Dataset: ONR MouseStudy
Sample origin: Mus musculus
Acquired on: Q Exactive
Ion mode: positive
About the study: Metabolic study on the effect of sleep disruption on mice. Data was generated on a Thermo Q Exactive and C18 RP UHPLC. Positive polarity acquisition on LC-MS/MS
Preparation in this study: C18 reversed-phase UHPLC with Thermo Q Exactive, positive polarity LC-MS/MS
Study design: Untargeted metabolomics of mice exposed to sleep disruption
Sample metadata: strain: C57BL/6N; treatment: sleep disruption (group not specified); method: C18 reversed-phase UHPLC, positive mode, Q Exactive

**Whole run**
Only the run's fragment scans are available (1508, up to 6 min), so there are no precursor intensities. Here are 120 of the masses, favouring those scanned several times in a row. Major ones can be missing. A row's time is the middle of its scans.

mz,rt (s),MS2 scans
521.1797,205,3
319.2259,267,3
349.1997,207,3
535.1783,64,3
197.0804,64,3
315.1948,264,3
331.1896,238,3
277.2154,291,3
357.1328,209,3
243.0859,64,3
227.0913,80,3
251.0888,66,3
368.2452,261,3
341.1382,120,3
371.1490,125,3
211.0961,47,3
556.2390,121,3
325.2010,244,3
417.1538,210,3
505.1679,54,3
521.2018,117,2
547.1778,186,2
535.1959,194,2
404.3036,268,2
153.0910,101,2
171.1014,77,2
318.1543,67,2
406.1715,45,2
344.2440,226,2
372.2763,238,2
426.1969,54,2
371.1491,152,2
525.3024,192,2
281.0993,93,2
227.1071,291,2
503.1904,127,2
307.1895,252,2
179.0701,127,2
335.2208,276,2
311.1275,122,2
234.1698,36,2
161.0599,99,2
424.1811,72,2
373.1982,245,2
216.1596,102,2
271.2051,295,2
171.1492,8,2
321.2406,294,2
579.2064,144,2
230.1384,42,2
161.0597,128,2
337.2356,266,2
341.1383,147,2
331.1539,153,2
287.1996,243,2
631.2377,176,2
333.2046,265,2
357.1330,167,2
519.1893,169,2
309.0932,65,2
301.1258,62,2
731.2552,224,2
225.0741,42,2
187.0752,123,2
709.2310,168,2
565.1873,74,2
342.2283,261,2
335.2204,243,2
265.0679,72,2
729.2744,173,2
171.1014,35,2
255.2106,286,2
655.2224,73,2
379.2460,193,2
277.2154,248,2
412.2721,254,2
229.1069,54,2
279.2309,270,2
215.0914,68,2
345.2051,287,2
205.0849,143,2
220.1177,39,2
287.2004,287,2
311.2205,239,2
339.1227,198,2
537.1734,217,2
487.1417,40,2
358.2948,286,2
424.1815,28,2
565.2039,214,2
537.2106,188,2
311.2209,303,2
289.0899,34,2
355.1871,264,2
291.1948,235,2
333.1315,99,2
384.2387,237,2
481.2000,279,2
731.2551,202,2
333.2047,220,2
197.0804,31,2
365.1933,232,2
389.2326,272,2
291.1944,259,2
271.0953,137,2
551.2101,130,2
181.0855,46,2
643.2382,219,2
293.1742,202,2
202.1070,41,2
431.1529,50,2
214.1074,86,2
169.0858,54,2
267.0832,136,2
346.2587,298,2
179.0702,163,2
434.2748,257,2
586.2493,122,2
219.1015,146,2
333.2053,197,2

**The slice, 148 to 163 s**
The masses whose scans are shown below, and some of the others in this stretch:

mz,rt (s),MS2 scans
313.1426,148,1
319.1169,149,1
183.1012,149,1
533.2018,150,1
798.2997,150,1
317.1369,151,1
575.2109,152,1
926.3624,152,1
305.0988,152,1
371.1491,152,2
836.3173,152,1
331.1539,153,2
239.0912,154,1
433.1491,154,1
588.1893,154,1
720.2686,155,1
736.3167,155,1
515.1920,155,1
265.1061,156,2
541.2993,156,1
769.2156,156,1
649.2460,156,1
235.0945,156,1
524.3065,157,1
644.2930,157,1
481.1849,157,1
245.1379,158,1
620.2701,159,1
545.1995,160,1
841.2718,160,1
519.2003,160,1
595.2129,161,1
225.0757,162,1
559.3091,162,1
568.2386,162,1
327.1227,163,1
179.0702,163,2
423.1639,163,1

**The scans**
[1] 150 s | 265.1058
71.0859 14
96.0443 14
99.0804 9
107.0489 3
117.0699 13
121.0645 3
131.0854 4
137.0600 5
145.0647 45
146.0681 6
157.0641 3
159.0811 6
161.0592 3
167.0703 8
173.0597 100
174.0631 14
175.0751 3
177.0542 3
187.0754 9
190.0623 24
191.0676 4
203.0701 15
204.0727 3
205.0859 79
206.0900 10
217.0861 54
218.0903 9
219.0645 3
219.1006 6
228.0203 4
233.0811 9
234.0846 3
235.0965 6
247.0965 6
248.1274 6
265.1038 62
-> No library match. Formula candidates: C14H17O5+ 0.89. If C14H17O5+: fragments: 247.0965 C14H15O4+, 235.0965 C13H15O4+, 233.0811 C13H13O4+, 219.1006 C13H15O3+, 217.0861 C13H13O3+, 205.0859 C12H13O3+, 203.0701 C12H11O3+, 187.0754 C12H11O2+, 173.0597 C11H9O2+, 167.0703 C9H11O3+, 159.0811 C11H11O+, 145.0647 C10H9O+, 117.0699 C9H9+, 99.0804 C6H11O+, 71.0859 C5H11+. Mass differences fit C2H4O2 to 205.0859.

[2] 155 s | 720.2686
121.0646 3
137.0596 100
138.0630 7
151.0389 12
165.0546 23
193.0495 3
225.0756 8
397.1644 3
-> Tentatively CC=C1C(OC2OC(CO)C(O)C(O)C2O)OC=C(C(=O)OC)C1CC(=O)OCCc1ccc(O)c(OC2OC(CO)C(O)C(O)C2O)c1 or a related isomer (C31H42O18, [M+NH4]+). Confidence 0.52. Class: Prenol lipids.
Peak formulas, by exact mass: 225.0756 C11H13O5+; 165.0546 C9H9O3+; 151.0389 C8H7O3+
Candidates for C31H42O18 [M+NH4]+, with the chance of each: CC=C1C(OC2OC(CO)C(O)C(O)C2O)OC=C(C(=O)OC)C1CC(=O)OCCc1ccc(O)c(OC2OC(CO)C(O)C(O)C2O)c1, p=0.27; CC=C1C(OC2OC(CO)C(O)C(O)C2O)OC=C(C(=O)OC)C1CC(=O)OCCc1ccc(OC2OC(CO)C(O)C(O)C2O)c(O)c1, p=0.13; something else, p=0.60

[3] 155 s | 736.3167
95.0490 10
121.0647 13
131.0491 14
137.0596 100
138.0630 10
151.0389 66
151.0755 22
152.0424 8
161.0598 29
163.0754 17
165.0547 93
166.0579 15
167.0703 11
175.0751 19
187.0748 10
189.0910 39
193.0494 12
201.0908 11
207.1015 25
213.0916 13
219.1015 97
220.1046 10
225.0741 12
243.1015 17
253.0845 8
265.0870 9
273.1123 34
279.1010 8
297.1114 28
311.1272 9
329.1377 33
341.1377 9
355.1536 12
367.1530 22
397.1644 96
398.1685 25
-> Likely formula C36H46O15 ([M+NH4]+, ion C36H50NO15+). Confidence 0.93.
Peak formulas, by exact mass: 397.1644 C23H25O6+; 367.1530 C22H23O5+; 355.1536 C21H23O5+; 341.1377 C20H21O5+; 329.1377 C19H21O5+; 311.1272 C19H19O4+; 297.1114 C18H17O4+; 279.1010 C18H15O3+; 273.1123 C16H17O4+; 265.0870 C17H13O3+; 253.0845 C16H13O3+; 243.1015 C15H15O3+; 219.1015 C13H15O3+; 213.0916 C14H13O2+; 207.1015 C12H15O3+; 201.0908 C13H13O2+; 193.0494 C10H9O4+; 189.0910 C12H13O2+; 187.0748 C12H11O2+; 175.0751 C11H11O2+; 167.0703 C9H11O3+; 165.0547 C9H9O3+; 163.0754 C10H11O2+; 161.0598 C10H9O2+; 151.0755 C9H11O2+; 151.0389 C8H7O3+; 131.0491 C9H7O+; 95.0490 C6H7O+

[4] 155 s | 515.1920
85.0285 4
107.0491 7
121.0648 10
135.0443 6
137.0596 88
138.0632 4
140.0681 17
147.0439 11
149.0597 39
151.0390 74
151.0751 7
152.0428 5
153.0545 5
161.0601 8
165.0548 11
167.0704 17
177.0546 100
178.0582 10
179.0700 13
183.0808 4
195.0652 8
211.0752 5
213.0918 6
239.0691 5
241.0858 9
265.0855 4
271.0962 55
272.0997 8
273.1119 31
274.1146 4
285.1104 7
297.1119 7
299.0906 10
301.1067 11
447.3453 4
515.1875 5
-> Likely formula C27H30O10 ([M+H]+, ion C27H31O10+). Confidence 0.79.
Peak formulas, by exact mass: 515.1875 C27H31O10+ precursor; 301.1067 C17H17O5+; 299.0906 C17H15O5+; 297.1119 C18H17O4+; 285.1104 C17H17O4+; 273.1119 C16H17O4+; 271.0962 C16H15O4+; 241.0858 C15H13O3+; 239.0691 C15H11O3+; 213.0918 C14H13O2+; 211.0752 C14H11O2+; 195.0652 C10H11O4+; 179.0700 C10H11O3+; 177.0546 C10H9O3+; 167.0704 C9H11O3+; 165.0548 C9H9O3+; 161.0601 C10H9O2+; 153.0545 C8H9O3+; 151.0751 C9H11O2+; 151.0390 C8H7O3+; 149.0597 C9H9O2+; 147.0439 C9H7O2+; 135.0443 C8H7O2+; 107.0491 C7H7O+; 85.0285 C4H5O2+
Candidates for C27H30O10 [M+H]+, with the chance of each: COc1cc(C(CO)C(=O)c2ccc(OC(CO)C(O)c3ccc(O)c(OC)c3)c(OC)c2)ccc1O, p=0.34; something else, p=0.66

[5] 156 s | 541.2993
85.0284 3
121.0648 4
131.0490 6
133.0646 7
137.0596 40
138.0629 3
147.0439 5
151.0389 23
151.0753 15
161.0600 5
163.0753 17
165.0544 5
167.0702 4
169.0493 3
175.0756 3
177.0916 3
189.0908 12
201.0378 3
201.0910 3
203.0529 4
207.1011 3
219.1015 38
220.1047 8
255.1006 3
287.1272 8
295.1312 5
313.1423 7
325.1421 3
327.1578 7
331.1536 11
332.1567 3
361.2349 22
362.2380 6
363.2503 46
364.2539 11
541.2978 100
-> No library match. Formula: undetermined. Mass differences fit C6H12O6 to 361.2349. Fragments with one fitting formula: 85.0284 C4H5O2+.

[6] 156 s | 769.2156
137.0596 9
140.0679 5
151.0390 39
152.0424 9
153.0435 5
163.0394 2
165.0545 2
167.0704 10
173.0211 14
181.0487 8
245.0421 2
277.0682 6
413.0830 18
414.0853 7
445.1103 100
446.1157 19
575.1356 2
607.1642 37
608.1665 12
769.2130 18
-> Likely formula C32H42O20 ([M+Na]+, ion C32H42NaO20+). Confidence 0.93. Class: Tannins.
Peak formulas, by exact mass: 769.2130 C32H42NaO20+ precursor; 607.1642 C26H32NaO15+; 445.1103 C20H22NaO10+; 277.0682 C12H14NaO6+; 181.0487 C9H9O4+; 173.0211 C8H6NaO3+; 167.0704 C9H11O3+; 151.0390 C8H7O3+
Candidates for C32H42O20 [M+Na]+, with the chance of each: COC(=O)CC1C(C(=O)OC)=COC(OC2OC(CO)C(O)C(O)C2O)C1=CCOC(=O)c1ccc(OC2OC(CO)C(O)C(O)C2O)c(OC)c1 (in silico), p=0.18; something else, p=0.82

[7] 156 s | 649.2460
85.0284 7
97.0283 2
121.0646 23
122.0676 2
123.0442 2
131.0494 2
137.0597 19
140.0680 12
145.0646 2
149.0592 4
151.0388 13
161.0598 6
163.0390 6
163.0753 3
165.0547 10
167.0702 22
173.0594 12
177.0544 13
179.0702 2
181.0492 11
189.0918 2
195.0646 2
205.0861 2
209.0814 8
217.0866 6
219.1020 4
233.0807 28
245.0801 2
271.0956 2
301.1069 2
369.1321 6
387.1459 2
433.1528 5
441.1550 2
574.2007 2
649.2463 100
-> Best ion formula, uncertain: C31H38N4NaO10+. Another ion of the same compound would help confirm this. Confidence 0.60.
Peak formulas, by exact mass: 649.2463 C31H38N4NaO10+ precursor; 219.1020 C13H15O3+; 217.0866 C13H13O3+; 205.0861 C12H13O3+; 189.0918 C12H13O2+; 179.0702 C10H11O3+; 177.0544 C10H9O3+; 173.0594 C11H9O2+; 167.0702 C9H11O3+; 165.0547 C9H9O3+; 163.0753 C10H11O2+; 163.0390 C9H7O3+; 161.0598 C10H9O2+; 151.0388 C8H7O3+; 149.0592 C9H9O2+; 145.0646 C10H9O+; 140.0680 C5H11NNaO2+; 131.0494 C9H7O+; 123.0442 C7H7O2+; 97.0283 C5H5O2+; 85.0284 C4H5O2+

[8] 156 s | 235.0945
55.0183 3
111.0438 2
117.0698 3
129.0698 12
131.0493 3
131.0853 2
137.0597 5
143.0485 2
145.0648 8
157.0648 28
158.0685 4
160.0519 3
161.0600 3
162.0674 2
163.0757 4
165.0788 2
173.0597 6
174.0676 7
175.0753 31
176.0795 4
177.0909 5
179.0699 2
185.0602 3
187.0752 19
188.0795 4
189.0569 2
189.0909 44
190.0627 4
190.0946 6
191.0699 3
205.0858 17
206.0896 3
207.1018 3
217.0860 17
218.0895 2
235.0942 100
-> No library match. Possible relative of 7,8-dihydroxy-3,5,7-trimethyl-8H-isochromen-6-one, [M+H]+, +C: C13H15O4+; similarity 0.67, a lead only. Formula: undetermined. Fragments with one fitting formula: 129.0698 C10H9+, 117.0698 C9H9+, 55.0183 C3H3O+.

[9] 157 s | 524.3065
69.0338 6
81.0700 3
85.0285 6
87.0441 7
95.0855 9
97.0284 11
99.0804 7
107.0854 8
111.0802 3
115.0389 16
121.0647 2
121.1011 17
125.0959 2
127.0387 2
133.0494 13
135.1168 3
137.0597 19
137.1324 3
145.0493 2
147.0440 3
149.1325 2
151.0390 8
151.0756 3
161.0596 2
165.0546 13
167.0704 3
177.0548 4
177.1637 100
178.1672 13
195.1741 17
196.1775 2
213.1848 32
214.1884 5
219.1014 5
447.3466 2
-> Likely formula C24H42O11 ([M+NH4]+, ion C24H46NO11+). Confidence 0.93.
Peak formulas, by exact mass: 219.1014 C13H15O3+; 213.1848 C13H25O2+; 195.1741 C13H23O+; 177.1637 C13H21+; 165.0546 C9H9O3+; 151.0390 C8H7O3+; 133.0494 C5H9O4+; 121.1011 C9H13+; 115.0389 C5H7O3+; 107.0854 C8H11+; 99.0804 C6H11O+; 97.0284 C5H5O2+; 95.0855 C7H11+; 87.0441 C4H7O2+; 85.0285 C4H5O2+; 69.0338 C4H5O+

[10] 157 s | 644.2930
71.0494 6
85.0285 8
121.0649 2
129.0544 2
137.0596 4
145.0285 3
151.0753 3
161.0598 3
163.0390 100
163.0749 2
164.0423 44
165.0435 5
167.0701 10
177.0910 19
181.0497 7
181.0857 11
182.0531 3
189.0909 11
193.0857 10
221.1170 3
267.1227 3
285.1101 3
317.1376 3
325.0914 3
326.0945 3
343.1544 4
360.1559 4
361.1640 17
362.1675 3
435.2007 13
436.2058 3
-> Likely formula C31H41N5O10 ([M+H]+, ion C31H42N5O10+). Confidence 0.86. Class: Polypeptides. This scan alone may not settle the call.
Peak formulas, by exact mass: 193.0857 C11H13O3+; 189.0909 C12H13O2+; 181.0857 C10H13O3+; 177.0910 C11H13O2+; 167.0701 C9H11O3+; 163.0390 C9H7O3+; 85.0285 C4H5O2+; 71.0494 C4H7O+
Candidates for C31H41N5O10 [M+H]+, with the chance of each: CC(C)C(NC(=O)C(Cc1ccccc1)NC(=O)C(Cc1ccc(O)cc1)NC(=O)C(CO)NC(=O)C(N)CCC(=O)O)C(=O)O (in silico), p=0.17; something else, p=0.83

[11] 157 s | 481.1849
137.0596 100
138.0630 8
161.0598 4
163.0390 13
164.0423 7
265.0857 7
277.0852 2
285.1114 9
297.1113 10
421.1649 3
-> Likely formula C27H28O8 ([M+H]+, ion C27H29O8+). Confidence 0.77.
Peak formulas, by exact mass: 297.1113 C18H17O4+; 285.1114 C17H17O4+; 265.0857 C17H13O3+; 163.0390 C9H7O3+

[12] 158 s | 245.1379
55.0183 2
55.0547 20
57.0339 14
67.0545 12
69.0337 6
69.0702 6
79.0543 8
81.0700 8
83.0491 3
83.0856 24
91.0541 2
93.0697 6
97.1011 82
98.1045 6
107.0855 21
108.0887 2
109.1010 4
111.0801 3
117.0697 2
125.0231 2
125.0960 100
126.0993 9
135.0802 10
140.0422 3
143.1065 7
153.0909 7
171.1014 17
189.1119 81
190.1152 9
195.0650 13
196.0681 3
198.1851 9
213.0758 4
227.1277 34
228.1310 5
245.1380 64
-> Ion formula C12H21O5+; adduct and structure open. Confidence 0.99.
Peak formulas, by exact mass: 245.1380 C12H21O5+ precursor; 227.1277 C12H19O4+; 189.1119 C9H17O4+; 171.1014 C9H15O3+; 153.0909 C9H13O2+; 143.1065 C8H15O2+; 135.0802 C9H11O+; 125.0960 C8H13O+; 109.1010 C8H13+; 107.0855 C8H11+; 97.1011 C7H13+; 93.0697 C7H9+; 83.0856 C6H11+; 81.0700 C6H9+; 79.0543 C6H7+; 69.0702 C5H9+; 69.0337 C4H5O+; 67.0545 C5H7+; 57.0339 C3H5O+; 55.0547 C4H7+

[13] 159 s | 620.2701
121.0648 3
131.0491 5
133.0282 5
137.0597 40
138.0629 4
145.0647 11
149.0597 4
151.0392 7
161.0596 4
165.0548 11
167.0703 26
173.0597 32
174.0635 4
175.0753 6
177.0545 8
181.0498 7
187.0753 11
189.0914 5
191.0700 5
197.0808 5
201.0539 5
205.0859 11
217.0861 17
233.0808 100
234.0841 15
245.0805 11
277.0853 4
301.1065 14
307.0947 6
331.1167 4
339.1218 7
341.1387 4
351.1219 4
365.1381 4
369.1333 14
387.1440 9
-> Best ion formula, uncertain: C31H42NO12+. Confidence 0.59.
Peak formulas, by exact mass: 387.1440 C21H23O7+; 369.1333 C21H21O6+; 365.1381 C22H21O5+; 341.1387 C20H21O5+; 339.1218 C20H19O5+; 307.0947 C19H15O4+; 301.1065 C17H17O5+; 277.0853 C18H13O3+; 245.0805 C14H13O4+; 233.0808 C13H13O4+; 217.0861 C13H13O3+; 205.0859 C12H13O3+; 201.0539 C12H9O3+; 197.0808 C10H13O4+; 191.0700 C11H11O3+; 189.0914 C12H13O2+; 187.0753 C12H11O2+; 181.0498 C9H9O4+; 177.0545 C10H9O3+; 175.0753 C11H11O2+; 173.0597 C11H9O2+; 167.0703 C9H11O3+; 165.0548 C9H9O3+; 161.0596 C10H9O2+; 151.0392 C8H7O3+; 145.0647 C10H9O+; 133.0282 C8H5O2+; 131.0491 C9H7O+

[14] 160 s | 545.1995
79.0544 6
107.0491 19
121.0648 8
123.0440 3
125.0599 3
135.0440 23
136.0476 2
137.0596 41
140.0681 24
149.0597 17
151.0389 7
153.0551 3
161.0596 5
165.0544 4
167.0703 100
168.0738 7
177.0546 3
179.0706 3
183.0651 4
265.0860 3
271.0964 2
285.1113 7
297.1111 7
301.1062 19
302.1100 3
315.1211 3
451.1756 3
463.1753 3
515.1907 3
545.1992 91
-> Likely formula C28H32O11 ([M+H]+, ion C28H33O11+). Confidence 0.75.
Peak formulas, by exact mass: 545.1992 C28H33O11+ precursor; 301.1062 C17H17O5+; 297.1111 C18H17O4+; 285.1113 C17H17O4+; 167.0703 C9H11O3+; 161.0596 C10H9O2+; 151.0389 C8H7O3+; 149.0597 C9H9O2+; 135.0440 C8H7O2+; 107.0491 C7H7O+; 79.0544 C6H7+

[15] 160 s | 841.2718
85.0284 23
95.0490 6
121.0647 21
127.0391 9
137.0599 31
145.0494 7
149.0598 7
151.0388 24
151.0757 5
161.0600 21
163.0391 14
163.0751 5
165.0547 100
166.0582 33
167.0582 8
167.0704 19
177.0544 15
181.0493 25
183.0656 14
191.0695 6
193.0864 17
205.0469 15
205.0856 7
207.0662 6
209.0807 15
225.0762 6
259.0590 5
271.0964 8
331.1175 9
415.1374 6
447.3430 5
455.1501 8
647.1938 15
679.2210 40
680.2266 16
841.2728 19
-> Best ion formula, uncertain: C36H50NaO21+. Another ion of the same compound would help confirm this. Confidence 0.69.
Peak formulas, by exact mass: 841.2728 C36H50NaO21+ precursor; 679.2210 C30H40NaO16+; 647.1938 C29H36NaO15+; 331.1175 C18H19O6+; 271.0964 C16H15O4+; 225.0762 C11H13O5+; 209.0807 C11H13O4+; 207.0662 C11H11O4+; 205.0856 C12H13O3+; 205.0469 C9H10NaO4+; 193.0864 C11H13O3+; 191.0695 C11H11O3+; 183.0656 C9H11O4+; 181.0493 C9H9O4+; 177.0544 C10H9O3+; 167.0704 C9H11O3+; 165.0547 C9H9O3+; 163.0751 C10H11O2+; 163.0391 C9H7O3+; 161.0600 C10H9O2+; 151.0757 C9H11O2+; 151.0388 C8H7O3+; 149.0598 C9H9O2+; 145.0494 C6H9O4+; 127.0391 C6H7O3+; 95.0490 C6H7O+; 85.0284 C4H5O2+

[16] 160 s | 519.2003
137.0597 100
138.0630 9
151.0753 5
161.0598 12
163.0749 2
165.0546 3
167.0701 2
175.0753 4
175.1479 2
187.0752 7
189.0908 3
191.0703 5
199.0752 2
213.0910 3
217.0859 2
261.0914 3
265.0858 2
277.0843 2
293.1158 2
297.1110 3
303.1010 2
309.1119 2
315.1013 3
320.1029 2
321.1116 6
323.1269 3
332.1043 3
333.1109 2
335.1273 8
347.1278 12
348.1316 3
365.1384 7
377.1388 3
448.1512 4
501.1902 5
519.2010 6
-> Ion formula C30H31O8+; adduct and structure open. Confidence 0.99.
Peak formulas, by exact mass: 519.2010 C30H31O8+ precursor; 501.1902 C30H29O7+; 365.1384 C22H21O5+; 347.1278 C22H19O4+; 335.1273 C21H19O4+; 321.1116 C20H17O4+; 191.0703 C11H11O3+; 187.0752 C12H11O2+; 161.0598 C10H9O2+; 151.0753 C9H11O2+

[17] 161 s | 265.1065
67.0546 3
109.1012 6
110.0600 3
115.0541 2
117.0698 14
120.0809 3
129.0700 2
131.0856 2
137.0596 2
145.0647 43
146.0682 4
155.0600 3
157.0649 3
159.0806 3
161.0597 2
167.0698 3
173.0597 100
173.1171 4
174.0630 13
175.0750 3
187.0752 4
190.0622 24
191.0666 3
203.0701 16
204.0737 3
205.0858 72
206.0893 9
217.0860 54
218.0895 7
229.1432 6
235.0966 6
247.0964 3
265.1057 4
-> Ion formula C14H17O5+; adduct and structure open. May be an in-source fragment. Confidence 1.00.
Peak formulas, by exact mass: 265.1057 C14H17O5+ precursor; 235.0966 C13H15O4+; 217.0860 C13H13O3+; 205.0858 C12H13O3+; 203.0701 C12H11O3+; 190.0622 C11H10O3+•; 173.0597 C11H9O2+; 145.0647 C10H9O+; 117.0698 C9H9+; 109.1012 C8H13+

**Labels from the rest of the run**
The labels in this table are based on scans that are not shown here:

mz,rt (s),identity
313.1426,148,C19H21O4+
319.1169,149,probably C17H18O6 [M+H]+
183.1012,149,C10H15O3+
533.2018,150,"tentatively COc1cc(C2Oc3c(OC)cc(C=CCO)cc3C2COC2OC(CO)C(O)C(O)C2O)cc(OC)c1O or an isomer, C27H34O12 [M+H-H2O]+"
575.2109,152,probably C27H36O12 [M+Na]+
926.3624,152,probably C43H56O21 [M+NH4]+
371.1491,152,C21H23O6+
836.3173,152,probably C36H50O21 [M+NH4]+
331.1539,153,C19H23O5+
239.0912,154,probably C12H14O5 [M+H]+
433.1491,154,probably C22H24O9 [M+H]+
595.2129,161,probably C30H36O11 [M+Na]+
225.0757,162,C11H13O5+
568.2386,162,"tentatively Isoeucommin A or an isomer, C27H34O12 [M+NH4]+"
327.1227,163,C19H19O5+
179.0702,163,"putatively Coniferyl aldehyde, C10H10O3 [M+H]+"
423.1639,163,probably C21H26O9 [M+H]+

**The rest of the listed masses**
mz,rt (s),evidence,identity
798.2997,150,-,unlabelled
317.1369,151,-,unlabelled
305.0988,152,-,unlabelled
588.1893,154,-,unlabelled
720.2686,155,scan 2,"tentatively CC=C1C(OC2OC(CO)C(O)C(O)C2O)OC=C(C(=O)OC)C1CC(=O)OCCc1ccc(O)c(OC2OC(CO)C(O)C(O)C2O)c1 or an isomer, C31H42O18 [M+NH4]+"
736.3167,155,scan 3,probably C36H46O15 [M+NH4]+
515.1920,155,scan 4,probably C27H30O10 [M+H]+
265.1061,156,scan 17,C14H17O5+
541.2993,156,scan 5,unlabelled
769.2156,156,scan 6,probably C32H42O20 [M+Na]+
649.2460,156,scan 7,tentatively C31H38N4NaO10+
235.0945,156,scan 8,unlabelled
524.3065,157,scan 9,probably C24H42O11 [M+NH4]+
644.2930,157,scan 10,probably C31H41N5O10 [M+H]+
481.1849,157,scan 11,probably C27H28O8 [M+H]+
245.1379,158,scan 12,C12H21O5+
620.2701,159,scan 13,tentatively C31H42NO12+
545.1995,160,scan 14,probably C28H32O11 [M+H]+
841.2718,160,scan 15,tentatively C36H50NaO21+
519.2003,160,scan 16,C30H31O8+
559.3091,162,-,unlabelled